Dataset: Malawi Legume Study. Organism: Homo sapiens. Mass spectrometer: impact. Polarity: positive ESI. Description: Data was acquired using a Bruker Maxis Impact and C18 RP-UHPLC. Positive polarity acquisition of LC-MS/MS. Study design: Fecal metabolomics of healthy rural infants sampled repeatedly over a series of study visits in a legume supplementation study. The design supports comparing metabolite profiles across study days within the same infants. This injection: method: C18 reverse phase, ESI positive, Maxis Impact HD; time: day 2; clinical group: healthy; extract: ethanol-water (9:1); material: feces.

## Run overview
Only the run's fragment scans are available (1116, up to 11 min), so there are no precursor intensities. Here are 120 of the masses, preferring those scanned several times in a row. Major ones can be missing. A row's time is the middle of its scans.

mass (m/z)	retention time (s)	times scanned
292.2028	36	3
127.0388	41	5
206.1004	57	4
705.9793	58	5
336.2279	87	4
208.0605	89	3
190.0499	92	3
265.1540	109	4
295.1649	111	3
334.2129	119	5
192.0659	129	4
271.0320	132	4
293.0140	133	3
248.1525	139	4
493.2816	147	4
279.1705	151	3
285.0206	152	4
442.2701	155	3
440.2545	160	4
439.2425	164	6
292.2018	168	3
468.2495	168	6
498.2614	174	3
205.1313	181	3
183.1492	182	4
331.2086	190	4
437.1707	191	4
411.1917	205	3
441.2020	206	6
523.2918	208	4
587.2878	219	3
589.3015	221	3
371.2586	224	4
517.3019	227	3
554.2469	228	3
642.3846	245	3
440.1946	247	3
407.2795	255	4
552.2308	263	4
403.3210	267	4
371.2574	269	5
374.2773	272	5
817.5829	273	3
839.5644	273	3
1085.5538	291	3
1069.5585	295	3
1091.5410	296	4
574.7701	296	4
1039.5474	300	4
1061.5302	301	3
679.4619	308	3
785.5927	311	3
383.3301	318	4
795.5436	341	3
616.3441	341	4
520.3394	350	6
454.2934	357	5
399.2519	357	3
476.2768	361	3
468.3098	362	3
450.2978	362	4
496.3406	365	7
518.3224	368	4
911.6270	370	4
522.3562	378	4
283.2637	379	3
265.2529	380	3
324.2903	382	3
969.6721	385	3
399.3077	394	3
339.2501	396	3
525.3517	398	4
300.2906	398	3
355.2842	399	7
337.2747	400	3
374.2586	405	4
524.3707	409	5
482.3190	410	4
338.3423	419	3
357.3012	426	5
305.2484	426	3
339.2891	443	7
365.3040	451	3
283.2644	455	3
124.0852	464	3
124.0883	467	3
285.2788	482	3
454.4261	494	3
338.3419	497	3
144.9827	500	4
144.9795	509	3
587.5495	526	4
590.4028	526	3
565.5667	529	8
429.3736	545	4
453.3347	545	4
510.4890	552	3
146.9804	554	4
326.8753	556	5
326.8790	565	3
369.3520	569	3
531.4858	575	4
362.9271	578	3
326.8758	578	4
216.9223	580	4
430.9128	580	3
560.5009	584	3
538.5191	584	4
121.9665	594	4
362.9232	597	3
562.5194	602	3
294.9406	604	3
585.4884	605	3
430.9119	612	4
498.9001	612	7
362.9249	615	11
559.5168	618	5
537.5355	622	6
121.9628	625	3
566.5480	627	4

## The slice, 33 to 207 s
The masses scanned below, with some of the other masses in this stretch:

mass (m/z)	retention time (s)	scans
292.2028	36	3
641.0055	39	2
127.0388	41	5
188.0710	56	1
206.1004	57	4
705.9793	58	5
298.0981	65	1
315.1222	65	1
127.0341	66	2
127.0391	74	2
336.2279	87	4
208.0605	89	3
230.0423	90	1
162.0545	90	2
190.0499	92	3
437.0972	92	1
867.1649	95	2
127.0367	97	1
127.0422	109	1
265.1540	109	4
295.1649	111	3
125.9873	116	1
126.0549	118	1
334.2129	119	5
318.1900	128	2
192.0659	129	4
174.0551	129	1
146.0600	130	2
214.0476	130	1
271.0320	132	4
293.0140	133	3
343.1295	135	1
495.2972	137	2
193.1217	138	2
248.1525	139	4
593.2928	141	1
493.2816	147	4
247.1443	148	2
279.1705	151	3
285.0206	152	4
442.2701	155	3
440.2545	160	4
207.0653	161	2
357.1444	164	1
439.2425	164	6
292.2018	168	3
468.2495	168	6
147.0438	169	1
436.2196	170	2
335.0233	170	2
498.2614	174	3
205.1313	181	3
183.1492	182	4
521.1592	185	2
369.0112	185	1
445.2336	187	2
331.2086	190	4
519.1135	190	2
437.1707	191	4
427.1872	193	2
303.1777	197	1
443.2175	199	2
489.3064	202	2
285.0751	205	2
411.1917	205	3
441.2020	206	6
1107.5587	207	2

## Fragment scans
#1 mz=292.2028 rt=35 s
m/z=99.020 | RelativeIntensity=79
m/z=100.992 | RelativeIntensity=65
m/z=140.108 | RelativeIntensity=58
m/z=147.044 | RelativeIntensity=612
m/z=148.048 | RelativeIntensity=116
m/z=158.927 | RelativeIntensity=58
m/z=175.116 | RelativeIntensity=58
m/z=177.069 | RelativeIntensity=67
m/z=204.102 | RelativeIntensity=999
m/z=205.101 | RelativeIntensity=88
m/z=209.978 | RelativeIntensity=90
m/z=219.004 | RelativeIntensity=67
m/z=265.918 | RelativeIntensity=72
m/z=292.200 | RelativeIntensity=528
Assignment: Formula candidates: C16H26N3O2+, score 0.15. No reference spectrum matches.

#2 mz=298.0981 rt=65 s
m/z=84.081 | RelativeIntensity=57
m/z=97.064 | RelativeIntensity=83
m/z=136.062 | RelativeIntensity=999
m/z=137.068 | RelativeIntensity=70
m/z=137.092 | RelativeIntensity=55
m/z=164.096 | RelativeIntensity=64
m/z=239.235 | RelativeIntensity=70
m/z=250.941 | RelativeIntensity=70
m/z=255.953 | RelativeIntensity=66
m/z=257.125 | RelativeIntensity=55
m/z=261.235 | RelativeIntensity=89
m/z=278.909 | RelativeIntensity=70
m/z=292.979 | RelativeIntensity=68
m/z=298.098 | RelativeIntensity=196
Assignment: Tentative composition C11H16N5O3S+. Confidence 0.66.
Structure candidates for C11H15N5O3S [M+H]+, most likely first: 5'-methylthioadenosine, CSCC1OC(n2cnc3c(N)ncnc32)C(O)C1O, p=0.07; CSC1C(O)C(CO)OC1n1cnc2c(N)ncnc21, p=0.03; not listed, p=0.90
Peaks: 84.081: C5H10N+; 136.062: C5H6N5+; 298.098: C11H16N5O3S+ (precursor)

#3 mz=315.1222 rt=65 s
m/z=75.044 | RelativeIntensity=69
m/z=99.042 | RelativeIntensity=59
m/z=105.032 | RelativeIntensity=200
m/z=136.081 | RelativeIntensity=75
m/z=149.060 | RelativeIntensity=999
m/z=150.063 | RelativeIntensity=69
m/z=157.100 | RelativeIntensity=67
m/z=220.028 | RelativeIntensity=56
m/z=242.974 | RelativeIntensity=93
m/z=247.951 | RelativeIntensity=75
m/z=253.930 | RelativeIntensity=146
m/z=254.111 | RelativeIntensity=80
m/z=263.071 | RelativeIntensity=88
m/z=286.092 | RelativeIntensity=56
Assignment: Likely Diethylene glycol dibenzoate, O=C(OCCOCCOC(=O)c1ccccc1)c1ccccc1 or a close isomer (C18H18O5, [M+H]+). Confidence 0.71.
Structure candidates for C18H18O5 [M+H]+, most likely first: Diethylene glycol dibenzoate, O=C(OCCOCCOC(=O)c1ccccc1)c1ccccc1, p=0.44; not listed, p=0.56
Peaks: 75.044: C3H7O2+; 149.060: C9H9O2+; 157.100: C12H13+; 263.071: C17H11O3+

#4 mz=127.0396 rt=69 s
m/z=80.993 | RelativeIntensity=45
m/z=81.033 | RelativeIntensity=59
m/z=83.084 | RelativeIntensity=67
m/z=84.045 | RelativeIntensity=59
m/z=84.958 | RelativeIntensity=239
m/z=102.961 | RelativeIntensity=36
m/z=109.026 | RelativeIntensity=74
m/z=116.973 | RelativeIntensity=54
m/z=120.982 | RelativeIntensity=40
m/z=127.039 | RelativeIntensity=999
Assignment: Ion formula C6H7O3+; adduct and structure open. A better scan would help confirm this.

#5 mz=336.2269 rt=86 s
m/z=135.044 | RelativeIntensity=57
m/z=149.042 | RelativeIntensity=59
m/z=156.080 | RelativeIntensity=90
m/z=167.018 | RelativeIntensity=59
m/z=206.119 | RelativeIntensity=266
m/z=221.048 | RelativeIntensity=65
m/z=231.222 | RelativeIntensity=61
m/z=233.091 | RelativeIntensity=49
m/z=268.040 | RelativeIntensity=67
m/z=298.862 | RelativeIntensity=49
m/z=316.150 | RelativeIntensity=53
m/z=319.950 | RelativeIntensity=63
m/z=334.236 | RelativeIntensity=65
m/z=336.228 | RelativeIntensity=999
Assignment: Ion formula C18H30N3O3+; adduct and structure open. A better scan would help confirm this.

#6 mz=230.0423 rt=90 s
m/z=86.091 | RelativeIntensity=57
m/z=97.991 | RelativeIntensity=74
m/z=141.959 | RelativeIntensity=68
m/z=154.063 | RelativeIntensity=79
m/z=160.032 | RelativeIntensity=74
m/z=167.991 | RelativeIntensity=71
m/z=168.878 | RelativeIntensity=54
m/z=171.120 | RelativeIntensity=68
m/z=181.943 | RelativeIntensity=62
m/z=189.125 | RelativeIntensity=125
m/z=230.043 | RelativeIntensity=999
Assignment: Tentative composition C10H9NNaO4+. Another ion of the same compound would help confirm this.

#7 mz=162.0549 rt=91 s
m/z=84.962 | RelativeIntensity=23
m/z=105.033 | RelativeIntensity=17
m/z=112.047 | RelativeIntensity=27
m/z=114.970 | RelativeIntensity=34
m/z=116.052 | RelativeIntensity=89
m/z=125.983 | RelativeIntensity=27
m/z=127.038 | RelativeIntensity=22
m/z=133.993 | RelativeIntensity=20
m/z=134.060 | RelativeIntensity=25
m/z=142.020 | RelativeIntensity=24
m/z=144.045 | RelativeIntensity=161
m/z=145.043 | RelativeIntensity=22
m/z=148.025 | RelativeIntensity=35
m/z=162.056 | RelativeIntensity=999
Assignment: Ion formula C9H8NO2+; adduct and structure open. Possibly formed in the source.

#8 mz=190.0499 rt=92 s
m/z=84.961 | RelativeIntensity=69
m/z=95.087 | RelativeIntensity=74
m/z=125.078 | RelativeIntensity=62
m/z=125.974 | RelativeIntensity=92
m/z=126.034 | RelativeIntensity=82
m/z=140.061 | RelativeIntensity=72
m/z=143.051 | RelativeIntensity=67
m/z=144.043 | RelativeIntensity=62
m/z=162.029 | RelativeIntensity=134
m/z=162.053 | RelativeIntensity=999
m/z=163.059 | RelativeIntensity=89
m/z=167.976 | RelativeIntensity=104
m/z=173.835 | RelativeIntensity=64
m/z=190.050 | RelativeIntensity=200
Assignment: Tentative composition C10H8NO3+.

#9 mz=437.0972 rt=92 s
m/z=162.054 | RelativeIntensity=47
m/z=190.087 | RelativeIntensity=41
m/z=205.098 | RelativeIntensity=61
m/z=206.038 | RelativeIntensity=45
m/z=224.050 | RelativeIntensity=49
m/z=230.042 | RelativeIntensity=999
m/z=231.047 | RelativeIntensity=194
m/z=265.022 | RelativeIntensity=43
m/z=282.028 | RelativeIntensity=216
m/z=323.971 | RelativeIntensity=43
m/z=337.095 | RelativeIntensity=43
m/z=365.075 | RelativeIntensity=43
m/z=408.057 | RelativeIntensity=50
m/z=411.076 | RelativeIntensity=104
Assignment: Tentative composition C20H18N2NaO8+. A better scan would help confirm this. Confidence 0.88.
Peaks: 190.087: C11H12NO2+; 230.042: C10H9NNaO4+

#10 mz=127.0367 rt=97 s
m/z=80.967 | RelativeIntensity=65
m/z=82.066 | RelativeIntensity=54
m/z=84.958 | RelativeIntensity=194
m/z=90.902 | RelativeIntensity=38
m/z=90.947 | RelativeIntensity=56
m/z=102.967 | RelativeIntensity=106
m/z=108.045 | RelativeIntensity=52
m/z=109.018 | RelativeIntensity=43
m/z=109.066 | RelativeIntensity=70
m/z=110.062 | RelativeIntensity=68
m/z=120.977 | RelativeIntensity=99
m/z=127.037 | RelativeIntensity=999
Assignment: Likely inorganic or metal-containing ion. A better scan would help confirm this. Confidence 0.63.

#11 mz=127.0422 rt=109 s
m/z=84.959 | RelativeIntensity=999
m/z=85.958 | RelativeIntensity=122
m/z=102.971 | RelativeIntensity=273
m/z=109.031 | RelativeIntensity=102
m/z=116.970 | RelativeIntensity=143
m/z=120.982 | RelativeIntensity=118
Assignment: Likely inorganic or metal-containing ion. Confidence 0.80.

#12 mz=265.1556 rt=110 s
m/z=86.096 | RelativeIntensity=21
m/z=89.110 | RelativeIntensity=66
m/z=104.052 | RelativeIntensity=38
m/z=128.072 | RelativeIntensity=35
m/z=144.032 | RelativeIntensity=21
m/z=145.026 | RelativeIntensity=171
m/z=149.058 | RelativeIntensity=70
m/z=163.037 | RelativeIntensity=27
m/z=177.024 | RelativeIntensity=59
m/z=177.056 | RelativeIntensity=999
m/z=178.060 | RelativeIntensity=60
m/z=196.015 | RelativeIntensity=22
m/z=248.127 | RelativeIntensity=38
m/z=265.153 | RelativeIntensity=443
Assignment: Ion formula C14H21N2O3+; adduct and structure open. A better scan would help confirm this.

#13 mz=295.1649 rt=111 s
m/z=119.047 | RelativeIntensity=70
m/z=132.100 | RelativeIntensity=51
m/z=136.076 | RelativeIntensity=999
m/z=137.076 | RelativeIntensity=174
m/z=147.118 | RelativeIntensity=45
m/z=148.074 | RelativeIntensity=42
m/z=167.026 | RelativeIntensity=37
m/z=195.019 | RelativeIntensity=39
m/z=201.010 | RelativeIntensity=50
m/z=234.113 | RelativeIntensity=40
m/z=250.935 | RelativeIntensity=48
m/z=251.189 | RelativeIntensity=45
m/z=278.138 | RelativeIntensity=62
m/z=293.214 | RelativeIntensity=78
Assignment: Likely H-Tyr-Leu-OH, CC(C)CC(NC(=O)C(N)Cc1ccc(O)cc1)C(=O)O or a close isomer (C15H22N2O4, [M+H]+). Confidence 0.74. Likely class: Carboxylic acids and derivatives.
Structure candidates for C15H22N2O4 [M+H]+, most likely first: H-Tyr-Leu-OH, CC(C)CC(NC(=O)C(N)Cc1ccc(O)cc1)C(=O)O, p=0.23; CCCCC(NC(=O)C(N)Cc1ccc(O)cc1)C(=O)O, p=0.15; H-Tyr-Ile-OH, CCC(C)C(NC(=O)C(N)Cc1ccc(O)cc1)C(=O)O, p=0.05; H-Leu-Tyr-OH, CC(C)CC(N)C(=O)NC(Cc1ccc(O)cc1)C(=O)O, p=0.04; not listed, p=0.53
Peaks: 136.076: C8H10NO+; 147.118: C11H15+; 234.113: C13H16NO3+ (loss of C2H7NO); 278.138: C15H20NO4+ (loss of NH3)

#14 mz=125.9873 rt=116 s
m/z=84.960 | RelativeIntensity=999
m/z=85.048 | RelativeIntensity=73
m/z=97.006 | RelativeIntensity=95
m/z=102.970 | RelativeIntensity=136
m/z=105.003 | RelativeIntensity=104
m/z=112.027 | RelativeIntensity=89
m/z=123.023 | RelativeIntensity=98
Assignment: Likely iron adduct ion: FeC3H6N2+. A better scan would help confirm this. Confidence 0.94.

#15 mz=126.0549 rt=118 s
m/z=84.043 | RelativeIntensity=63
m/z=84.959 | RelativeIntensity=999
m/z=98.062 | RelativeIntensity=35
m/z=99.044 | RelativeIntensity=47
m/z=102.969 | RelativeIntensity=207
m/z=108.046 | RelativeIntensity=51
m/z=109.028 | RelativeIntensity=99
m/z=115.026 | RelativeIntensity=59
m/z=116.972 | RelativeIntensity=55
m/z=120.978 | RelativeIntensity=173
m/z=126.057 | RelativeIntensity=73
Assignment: Ion formula C6H8NO2+; adduct and structure open. A better scan would help confirm this. Much of the strong signal is not assigned to this ion.

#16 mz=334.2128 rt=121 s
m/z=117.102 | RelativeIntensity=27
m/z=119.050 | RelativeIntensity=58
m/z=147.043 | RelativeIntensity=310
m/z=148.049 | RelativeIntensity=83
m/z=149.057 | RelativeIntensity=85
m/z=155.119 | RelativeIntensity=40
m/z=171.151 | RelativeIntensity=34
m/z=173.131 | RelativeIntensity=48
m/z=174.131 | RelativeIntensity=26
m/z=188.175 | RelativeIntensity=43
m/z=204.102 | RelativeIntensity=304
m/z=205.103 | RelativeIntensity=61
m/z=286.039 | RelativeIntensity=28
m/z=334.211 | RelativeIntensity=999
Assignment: C18H28N3O3+; most likely C18H27N3O3 as [M+H]+. No structure assigned. A better scan would help confirm this. Confidence 0.84.
Structure candidates for C18H27N3O3 [M+H]+, most likely first: CC(=O)NCCCNCCCCNC(=O)C=Cc1ccc(O)cc1 (in silico), p=0.10; not listed, p=0.90
Peaks: 117.102: C5H13N2O+; 119.050: C8H7O+; 147.043: C7H5N3O+•; 149.057: C7H7N3O+•; 155.119: C8H15N2O+; 188.175: C9H22N3O+; 204.102: C12H14NO2+; 334.211: C18H28N3O3+ (precursor)

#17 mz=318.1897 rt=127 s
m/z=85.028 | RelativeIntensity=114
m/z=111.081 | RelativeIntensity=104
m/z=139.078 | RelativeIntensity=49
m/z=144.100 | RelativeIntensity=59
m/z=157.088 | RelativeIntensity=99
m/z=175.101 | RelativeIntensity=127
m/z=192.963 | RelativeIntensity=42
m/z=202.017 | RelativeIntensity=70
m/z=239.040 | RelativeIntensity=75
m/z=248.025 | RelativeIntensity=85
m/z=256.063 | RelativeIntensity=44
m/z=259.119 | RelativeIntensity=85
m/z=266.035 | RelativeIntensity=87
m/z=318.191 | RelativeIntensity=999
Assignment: Ion formula C15H28NO6+; adduct and structure open. A better scan would help confirm this.

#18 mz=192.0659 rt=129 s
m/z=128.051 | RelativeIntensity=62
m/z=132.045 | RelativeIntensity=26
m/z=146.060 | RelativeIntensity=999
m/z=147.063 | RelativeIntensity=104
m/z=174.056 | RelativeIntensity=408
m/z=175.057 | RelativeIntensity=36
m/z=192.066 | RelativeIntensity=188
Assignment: Likely (2-oxo-2,3-dihydro-1H-indol-3-yl)acetic acid, O=C(O)CC1C(O)=Nc2ccccc21 (C10H9NO3, [M+H]+). Confidence 0.78. Likely class: Indoles and derivatives.
Structure candidates for C10H9NO3 [M+H]+, most likely first: (2-oxo-2,3-dihydro-1H-indol-3-yl)acetic acid, O=C(O)CC1C(O)=Nc2ccccc21, p=0.78; 4-hydroxy-1,2-dihydroquinoline-2-carboxylic acid, O=C(O)C1C=C(O)c2ccccc2N1, p=0.03; not listed, p=0.19
Peaks: 146.060: C9H8NO+ (loss of CH2O2); 174.056: C10H8NO2+ (loss of H2O); 192.066: C10H10NO3+ (precursor)

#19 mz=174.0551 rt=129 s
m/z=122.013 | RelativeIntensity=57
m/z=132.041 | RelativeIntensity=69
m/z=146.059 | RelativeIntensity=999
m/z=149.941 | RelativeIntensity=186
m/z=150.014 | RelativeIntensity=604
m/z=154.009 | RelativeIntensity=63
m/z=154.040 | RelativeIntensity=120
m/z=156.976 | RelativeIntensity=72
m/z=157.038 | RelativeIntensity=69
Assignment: Ion formula C10H8NO2+; adduct and structure open. Confidence 0.98.
Peaks: 146.059: C9H8NO+ (loss of CO)

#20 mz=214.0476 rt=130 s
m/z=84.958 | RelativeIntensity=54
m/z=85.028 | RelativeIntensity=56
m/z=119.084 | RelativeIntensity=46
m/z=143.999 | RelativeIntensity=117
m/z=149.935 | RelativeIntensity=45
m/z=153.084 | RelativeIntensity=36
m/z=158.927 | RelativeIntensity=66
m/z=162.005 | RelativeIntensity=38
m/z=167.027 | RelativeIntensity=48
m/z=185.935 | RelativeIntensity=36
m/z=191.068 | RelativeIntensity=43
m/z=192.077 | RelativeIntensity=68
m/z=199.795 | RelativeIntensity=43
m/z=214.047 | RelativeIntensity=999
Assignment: Elutes with scan 18, and the two masses fit one molecule, C10H9NO3, as [M+H]+ there and [M+Na]+ here. The ion is then C10H9NNaO3+.

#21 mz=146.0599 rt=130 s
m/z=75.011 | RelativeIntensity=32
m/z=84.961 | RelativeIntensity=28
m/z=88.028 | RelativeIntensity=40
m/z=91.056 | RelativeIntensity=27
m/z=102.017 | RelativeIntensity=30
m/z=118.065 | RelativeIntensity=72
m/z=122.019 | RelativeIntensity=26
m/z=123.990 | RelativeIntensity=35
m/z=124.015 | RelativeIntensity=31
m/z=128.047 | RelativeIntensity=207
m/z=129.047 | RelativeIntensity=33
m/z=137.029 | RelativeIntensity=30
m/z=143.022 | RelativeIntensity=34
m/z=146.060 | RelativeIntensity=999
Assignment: Ion formula C9H8NO+; adduct and structure open. Possibly formed in the source.

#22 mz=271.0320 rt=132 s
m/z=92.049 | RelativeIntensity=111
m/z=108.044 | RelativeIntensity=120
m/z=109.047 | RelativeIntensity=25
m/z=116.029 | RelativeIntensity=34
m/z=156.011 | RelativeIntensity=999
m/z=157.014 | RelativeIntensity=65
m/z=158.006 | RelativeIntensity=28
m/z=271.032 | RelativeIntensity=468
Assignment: Neutral formula C9H10N4O2S2 ([M+H]+); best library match sulfamethizole, SMILES Cc1nnc(NS(=O)(=O)c2ccc(N)cc2)s1. Belongs to Benzene and substituted derivatives.
Peaks: 92.049: C6H6N+ (piece *c1ccc(N)cc1); 108.044: C6H6NO+; 156.011: C6H6NO2S+ (piece *S(=O)(=O)c1ccc(N)cc1); 271.032: C9H11N4O2S2+ (precursor)

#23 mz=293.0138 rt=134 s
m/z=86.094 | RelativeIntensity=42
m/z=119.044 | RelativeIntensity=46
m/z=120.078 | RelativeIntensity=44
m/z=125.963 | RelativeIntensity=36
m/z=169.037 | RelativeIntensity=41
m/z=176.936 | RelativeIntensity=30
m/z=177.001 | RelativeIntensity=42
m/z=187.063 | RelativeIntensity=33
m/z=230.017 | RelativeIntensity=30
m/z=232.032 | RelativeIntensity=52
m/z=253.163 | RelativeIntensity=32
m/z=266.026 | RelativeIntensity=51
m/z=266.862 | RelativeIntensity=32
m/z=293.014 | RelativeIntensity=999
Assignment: Elutes with scan 22, and together they fit one molecule, C9H10N4O2S2, as [M+H]+ there and [M+Na]+ here. So this ion is probably C9H10N4NaO2S2+.

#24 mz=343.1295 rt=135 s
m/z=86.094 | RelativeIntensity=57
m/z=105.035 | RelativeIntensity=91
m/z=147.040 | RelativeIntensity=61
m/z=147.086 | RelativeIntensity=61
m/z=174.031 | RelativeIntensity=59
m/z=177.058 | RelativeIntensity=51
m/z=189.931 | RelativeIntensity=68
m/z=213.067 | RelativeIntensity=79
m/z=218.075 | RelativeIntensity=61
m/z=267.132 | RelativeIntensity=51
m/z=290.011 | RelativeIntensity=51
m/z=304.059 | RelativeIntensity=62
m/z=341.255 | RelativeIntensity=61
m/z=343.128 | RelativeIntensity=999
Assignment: Tentative composition C18H19N2O5+. A better scan would help confirm this.

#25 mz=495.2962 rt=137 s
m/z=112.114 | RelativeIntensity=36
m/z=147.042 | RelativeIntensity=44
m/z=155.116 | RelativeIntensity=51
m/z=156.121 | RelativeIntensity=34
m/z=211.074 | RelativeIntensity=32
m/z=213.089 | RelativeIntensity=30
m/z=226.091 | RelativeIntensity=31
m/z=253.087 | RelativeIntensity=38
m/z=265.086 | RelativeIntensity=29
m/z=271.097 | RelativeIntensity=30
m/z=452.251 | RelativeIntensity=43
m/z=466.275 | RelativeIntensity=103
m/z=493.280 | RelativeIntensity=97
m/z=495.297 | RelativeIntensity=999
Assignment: Ion formula C28H39N4O4+; adduct and structure open. A better scan would help confirm this.

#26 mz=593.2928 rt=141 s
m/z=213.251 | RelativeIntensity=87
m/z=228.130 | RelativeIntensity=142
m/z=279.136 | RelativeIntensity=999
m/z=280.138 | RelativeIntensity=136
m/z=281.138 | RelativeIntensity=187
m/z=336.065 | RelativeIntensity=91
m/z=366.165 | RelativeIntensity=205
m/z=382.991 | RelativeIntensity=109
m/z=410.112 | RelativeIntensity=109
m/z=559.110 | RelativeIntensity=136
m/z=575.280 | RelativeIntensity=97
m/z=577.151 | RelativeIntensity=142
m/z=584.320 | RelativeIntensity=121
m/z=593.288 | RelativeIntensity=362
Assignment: Ion C29H35F2N10O2+; neutral C29H34F2N10O2, RDBE 17; structure open.
Peaks: 228.130: C11H16F2N3+; 336.065: C15H7FN7O2+; 575.280: C29H33F2N10O+ (loss of H2O); 593.288: C29H35F2N10O2+ (precursor)

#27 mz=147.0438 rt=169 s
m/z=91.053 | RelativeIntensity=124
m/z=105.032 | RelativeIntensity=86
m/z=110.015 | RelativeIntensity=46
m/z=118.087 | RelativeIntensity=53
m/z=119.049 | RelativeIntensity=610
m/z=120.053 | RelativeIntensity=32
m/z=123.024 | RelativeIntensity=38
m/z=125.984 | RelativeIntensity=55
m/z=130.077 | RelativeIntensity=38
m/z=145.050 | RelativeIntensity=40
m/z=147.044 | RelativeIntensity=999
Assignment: Ion formula C9H7O2+; adduct and structure open. Possibly formed in the source. Confidence 0.95.
Peaks: 119.049: C8H7O+ (loss of CO); 147.044: C9H7O2+ (precursor)

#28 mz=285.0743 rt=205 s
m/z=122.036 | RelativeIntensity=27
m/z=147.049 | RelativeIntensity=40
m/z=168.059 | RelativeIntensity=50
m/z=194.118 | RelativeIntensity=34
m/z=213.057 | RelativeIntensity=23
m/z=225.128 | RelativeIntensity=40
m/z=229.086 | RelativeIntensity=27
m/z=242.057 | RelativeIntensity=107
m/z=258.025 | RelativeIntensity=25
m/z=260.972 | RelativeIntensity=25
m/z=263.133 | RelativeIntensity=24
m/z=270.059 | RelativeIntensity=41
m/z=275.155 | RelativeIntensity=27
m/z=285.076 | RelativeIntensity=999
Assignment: Tentative composition C16H13O5+. A better scan would help confirm this.

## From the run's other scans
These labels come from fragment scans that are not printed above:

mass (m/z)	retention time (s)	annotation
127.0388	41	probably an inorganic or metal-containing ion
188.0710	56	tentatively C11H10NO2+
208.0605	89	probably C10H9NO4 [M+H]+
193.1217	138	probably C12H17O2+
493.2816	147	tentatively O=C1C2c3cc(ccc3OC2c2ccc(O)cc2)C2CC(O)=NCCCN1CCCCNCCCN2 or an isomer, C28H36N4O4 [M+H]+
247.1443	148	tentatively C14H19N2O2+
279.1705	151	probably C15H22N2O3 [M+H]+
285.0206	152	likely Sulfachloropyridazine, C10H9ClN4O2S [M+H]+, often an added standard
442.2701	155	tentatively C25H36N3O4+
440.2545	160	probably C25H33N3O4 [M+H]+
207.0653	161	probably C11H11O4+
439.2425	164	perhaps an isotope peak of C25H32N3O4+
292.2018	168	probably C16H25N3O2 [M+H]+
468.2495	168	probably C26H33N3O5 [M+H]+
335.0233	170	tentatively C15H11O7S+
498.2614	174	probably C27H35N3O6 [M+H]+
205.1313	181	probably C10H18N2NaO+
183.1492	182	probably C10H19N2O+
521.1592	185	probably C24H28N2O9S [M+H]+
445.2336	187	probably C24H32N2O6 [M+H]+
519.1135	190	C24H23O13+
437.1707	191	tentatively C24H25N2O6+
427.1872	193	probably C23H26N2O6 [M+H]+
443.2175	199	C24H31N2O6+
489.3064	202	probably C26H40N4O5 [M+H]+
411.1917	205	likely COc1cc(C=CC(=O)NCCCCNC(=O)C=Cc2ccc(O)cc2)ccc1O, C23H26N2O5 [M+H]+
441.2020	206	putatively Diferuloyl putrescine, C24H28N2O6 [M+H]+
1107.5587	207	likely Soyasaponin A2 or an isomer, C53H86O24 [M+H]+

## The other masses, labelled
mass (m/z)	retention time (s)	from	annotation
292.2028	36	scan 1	unassigned
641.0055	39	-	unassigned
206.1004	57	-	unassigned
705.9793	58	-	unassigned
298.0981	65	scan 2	tentatively C11H16N5O3S+
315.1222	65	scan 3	likely Diethylene glycol dibenzoate or an isomer, C18H18O5 [M+H]+, usually a lab contaminant
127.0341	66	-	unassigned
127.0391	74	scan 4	probably C6H7O3+
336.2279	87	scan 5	probably C18H30N3O3+
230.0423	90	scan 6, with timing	probably [M+Na]+ of the molecule that gives 208.0605 (C10H9NO4)
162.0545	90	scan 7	probably C9H8NO2+
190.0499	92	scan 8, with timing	probably [M+H-H2O]+ of the molecule that gives 208.0605 (C10H9NO4)
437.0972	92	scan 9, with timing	probably [2M+Na]+ of the molecule that gives 208.0605 (C10H9NO4)
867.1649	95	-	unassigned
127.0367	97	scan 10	probably an inorganic or metal-containing ion
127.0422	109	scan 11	probably an inorganic or metal-containing ion
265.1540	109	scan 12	probably C14H21N2O3+
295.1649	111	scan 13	likely H-Tyr-Leu-OH or an isomer, C15H22N2O4 [M+H]+
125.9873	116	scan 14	probably an iron adduct ion
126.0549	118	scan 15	probably C6H8NO2+ (the spectrum may be mixed)
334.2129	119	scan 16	probably C18H27N3O3 [M+H]+
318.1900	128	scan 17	probably C15H28NO6+
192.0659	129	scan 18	likely (2-oxo-2,3-dihydro-1H-indol-3-yl)acetic acid, C10H9NO3 [M+H]+
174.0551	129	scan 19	C10H8NO2+
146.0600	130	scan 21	probably C9H8NO+
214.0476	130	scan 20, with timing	probably [M+Na]+ of the molecule that gives 192.0659 (likely (2-oxo-2,3-dihydro-1H-indol-3-yl)acetic acid)
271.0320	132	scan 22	putatively sulfamethizole, C9H10N4O2S2 [M+H]+, often an added standard
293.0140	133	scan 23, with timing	probably [M+Na]+ of the molecule that gives 271.0320 (putatively sulfamethizole), often an added standard
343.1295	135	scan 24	tentatively C18H19N2O5+
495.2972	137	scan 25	probably C28H39N4O4+
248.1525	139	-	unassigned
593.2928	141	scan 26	C29H35F2N10O2+
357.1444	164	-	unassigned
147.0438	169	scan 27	C9H7O2+
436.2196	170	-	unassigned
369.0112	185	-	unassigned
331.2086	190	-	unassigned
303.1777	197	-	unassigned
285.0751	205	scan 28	tentatively C16H13O5+

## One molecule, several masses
- At 89 s, 4 masses probably come from one molecule, C10H9NO4: 208.0605 [M+H]+, 230.0423 [M+Na]+, 190.0499 [M+H-H2O]+ and 437.0972 [2M+Na]+.
- At 129 s, 2 masses probably come from one molecule, likely (2-oxo-2,3-dihydro-1H-indol-3-yl)acetic acid (C10H9NO3): 192.0659 [M+H]+ and 214.0476 [M+Na]+.
- At 132 s, 2 masses probably come from one molecule, putatively sulfamethizole (C9H10N4O2S2), often an added standard: 271.0320 [M+H]+ and 293.0140 [M+Na]+.